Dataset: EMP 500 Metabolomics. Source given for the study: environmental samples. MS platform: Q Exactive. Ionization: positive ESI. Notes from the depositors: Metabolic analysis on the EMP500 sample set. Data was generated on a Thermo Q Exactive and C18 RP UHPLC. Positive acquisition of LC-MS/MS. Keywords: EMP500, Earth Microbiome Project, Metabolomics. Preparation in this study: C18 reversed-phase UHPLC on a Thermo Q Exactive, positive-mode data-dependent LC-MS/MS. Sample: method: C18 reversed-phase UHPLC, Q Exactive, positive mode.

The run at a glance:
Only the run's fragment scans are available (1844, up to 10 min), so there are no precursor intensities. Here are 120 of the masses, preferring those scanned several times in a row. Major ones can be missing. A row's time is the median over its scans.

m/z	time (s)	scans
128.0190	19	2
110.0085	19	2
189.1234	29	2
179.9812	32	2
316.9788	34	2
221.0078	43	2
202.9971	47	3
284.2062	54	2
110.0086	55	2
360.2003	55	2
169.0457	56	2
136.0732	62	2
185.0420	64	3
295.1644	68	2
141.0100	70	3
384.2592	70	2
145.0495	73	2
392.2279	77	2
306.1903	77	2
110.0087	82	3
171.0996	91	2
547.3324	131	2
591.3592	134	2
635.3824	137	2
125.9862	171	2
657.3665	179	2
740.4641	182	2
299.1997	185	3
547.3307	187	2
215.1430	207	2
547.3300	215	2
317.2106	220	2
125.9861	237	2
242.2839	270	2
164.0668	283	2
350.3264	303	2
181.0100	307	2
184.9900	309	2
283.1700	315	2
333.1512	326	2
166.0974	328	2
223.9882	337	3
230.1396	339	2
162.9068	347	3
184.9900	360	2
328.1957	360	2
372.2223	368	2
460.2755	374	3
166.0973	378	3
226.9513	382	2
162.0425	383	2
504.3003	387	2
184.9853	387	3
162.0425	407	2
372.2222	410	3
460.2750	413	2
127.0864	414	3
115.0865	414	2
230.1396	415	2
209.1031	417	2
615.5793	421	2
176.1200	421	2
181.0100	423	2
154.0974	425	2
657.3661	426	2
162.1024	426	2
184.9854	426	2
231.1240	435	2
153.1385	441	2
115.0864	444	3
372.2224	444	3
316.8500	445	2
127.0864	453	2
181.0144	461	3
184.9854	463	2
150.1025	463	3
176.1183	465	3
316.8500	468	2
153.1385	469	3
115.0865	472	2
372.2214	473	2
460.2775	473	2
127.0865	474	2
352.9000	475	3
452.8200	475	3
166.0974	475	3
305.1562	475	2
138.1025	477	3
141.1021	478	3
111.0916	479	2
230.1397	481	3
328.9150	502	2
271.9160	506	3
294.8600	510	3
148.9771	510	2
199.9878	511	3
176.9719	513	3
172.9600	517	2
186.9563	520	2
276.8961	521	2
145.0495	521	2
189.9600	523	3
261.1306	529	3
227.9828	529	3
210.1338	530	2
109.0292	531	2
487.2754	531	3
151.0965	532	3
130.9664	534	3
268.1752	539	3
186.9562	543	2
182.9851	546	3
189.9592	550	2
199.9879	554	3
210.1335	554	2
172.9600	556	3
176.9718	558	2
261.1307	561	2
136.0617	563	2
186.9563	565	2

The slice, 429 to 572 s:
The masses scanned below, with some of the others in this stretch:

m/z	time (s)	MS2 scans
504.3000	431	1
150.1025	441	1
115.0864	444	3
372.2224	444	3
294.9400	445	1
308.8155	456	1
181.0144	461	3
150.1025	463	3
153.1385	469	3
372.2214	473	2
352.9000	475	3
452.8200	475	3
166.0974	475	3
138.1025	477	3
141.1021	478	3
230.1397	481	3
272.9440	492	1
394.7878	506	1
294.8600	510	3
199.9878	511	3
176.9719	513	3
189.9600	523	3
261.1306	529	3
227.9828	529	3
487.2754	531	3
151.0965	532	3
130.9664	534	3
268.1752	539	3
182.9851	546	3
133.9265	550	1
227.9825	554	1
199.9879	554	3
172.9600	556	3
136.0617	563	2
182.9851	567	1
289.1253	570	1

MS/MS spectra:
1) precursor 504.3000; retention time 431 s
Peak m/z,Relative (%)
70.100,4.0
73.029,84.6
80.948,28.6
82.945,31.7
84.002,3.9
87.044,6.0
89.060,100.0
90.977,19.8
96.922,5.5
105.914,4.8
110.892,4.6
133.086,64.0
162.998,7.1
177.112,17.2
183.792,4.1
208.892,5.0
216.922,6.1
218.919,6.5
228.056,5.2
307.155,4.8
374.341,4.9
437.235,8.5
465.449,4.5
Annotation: Small ions: 89.060 C4H9O2+, 87.044 C4H7O2+, 73.029 C3H5O2+. Commonly read as 89.060 (polyethylene glycol unit), though other structures fit.

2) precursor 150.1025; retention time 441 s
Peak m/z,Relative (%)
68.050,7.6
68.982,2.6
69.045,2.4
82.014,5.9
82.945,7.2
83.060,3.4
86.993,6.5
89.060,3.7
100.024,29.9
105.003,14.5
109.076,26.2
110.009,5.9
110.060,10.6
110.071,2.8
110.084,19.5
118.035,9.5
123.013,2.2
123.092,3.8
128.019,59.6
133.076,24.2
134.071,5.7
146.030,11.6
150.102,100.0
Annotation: The ion is C8H12N3+.

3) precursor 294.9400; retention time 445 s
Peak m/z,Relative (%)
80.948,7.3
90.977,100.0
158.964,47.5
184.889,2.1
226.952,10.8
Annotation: Likely salt cluster ion. Estimated probability 0.80.

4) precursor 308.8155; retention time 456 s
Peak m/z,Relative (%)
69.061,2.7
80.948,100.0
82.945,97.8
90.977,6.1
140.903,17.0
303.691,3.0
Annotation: Likely inorganic or metal-containing ion. Estimated probability 0.80.

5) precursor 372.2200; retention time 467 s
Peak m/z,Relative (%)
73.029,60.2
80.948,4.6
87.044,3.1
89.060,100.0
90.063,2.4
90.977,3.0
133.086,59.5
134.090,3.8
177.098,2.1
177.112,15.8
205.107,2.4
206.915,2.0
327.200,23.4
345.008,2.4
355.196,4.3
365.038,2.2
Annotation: Small ions: 89.060 C4H9O2+, 73.029 C3H5O2+. Commonly read as 89.060 (polyethylene glycol unit), though other structures fit. Tentative formulas, best first: C19H34NO4S+ 0.73.

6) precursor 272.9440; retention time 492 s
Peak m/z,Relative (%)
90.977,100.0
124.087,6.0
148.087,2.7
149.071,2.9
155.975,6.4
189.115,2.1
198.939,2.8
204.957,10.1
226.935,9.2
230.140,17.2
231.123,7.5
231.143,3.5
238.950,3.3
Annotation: Likely inorganic or metal-containing ion. This scan alone may not settle the call. Estimated probability 0.78.

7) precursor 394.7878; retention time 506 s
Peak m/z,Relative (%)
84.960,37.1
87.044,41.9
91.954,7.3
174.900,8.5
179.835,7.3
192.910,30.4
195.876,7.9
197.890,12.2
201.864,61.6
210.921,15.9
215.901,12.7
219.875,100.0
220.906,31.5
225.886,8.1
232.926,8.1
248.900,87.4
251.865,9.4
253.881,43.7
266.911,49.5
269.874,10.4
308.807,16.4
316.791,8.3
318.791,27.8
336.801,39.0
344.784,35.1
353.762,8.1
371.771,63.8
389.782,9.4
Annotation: Likely inorganic or metal-containing ion. Estimated probability 0.80.

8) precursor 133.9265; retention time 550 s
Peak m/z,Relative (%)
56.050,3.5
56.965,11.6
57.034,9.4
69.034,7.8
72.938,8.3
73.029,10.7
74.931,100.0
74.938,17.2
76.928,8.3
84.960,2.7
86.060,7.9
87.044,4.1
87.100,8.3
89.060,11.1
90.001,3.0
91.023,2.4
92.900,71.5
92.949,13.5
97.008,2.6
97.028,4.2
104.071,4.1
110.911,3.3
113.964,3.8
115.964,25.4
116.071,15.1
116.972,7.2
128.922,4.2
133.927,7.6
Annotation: Likely inorganic or metal-containing ion. This scan alone may not settle the call. Estimated probability 0.78.

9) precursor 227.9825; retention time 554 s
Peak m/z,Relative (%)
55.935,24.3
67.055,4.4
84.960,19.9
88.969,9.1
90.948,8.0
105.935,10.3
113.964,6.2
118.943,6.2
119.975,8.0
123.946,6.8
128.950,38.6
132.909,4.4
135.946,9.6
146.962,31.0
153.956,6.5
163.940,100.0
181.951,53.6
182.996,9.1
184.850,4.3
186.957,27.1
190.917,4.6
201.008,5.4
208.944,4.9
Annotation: Likely inorganic or metal-containing ion. Estimated probability 0.80.

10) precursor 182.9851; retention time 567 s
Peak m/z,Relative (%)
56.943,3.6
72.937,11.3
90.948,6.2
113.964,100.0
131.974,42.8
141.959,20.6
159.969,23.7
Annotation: Likely inorganic or metal-containing ion. Estimated probability 0.80.

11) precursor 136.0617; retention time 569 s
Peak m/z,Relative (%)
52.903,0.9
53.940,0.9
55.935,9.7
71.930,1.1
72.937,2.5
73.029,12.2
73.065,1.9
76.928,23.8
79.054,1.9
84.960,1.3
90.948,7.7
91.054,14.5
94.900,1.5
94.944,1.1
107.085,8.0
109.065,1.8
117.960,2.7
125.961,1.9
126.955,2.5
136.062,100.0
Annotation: The ion is C5H6N5+. This scan alone may not settle the call.

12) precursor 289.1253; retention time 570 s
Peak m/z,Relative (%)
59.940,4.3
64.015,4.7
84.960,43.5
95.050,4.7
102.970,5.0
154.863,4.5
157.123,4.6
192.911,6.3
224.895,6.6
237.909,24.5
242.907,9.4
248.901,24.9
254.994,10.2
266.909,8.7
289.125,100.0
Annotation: The ion is C11H22NaO7+. This ion alone may not settle the call. Some main peaks are unassigned, so the spectrum may be mixed.

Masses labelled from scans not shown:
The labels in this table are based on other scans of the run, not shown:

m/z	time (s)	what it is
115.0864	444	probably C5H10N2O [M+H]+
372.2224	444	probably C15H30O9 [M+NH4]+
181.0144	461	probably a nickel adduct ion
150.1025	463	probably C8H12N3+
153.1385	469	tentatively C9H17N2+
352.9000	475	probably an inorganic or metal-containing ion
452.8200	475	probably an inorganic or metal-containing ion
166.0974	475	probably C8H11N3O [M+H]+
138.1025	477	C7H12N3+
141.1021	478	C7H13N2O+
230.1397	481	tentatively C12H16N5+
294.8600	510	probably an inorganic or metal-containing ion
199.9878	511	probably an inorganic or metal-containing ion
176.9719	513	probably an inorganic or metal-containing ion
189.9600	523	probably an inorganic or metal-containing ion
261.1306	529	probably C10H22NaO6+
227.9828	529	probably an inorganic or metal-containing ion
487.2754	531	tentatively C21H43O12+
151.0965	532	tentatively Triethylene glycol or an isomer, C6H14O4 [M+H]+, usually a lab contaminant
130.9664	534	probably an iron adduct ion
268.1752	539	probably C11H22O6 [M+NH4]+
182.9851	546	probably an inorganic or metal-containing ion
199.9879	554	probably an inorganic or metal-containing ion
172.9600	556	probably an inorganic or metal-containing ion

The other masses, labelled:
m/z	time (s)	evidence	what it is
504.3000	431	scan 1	unlabelled
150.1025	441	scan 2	probably C8H12N3+
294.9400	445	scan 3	probably a salt cluster ion
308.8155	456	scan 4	probably an inorganic or metal-containing ion
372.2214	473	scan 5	unlabelled
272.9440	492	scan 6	probably an inorganic or metal-containing ion
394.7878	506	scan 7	probably an inorganic or metal-containing ion
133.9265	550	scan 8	probably an inorganic or metal-containing ion
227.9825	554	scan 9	probably an inorganic or metal-containing ion
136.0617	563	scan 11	probably C5H6N5+
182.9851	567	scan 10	probably an inorganic or metal-containing ion
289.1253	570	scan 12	probably C11H22NaO7+ (the spectrum may be mixed)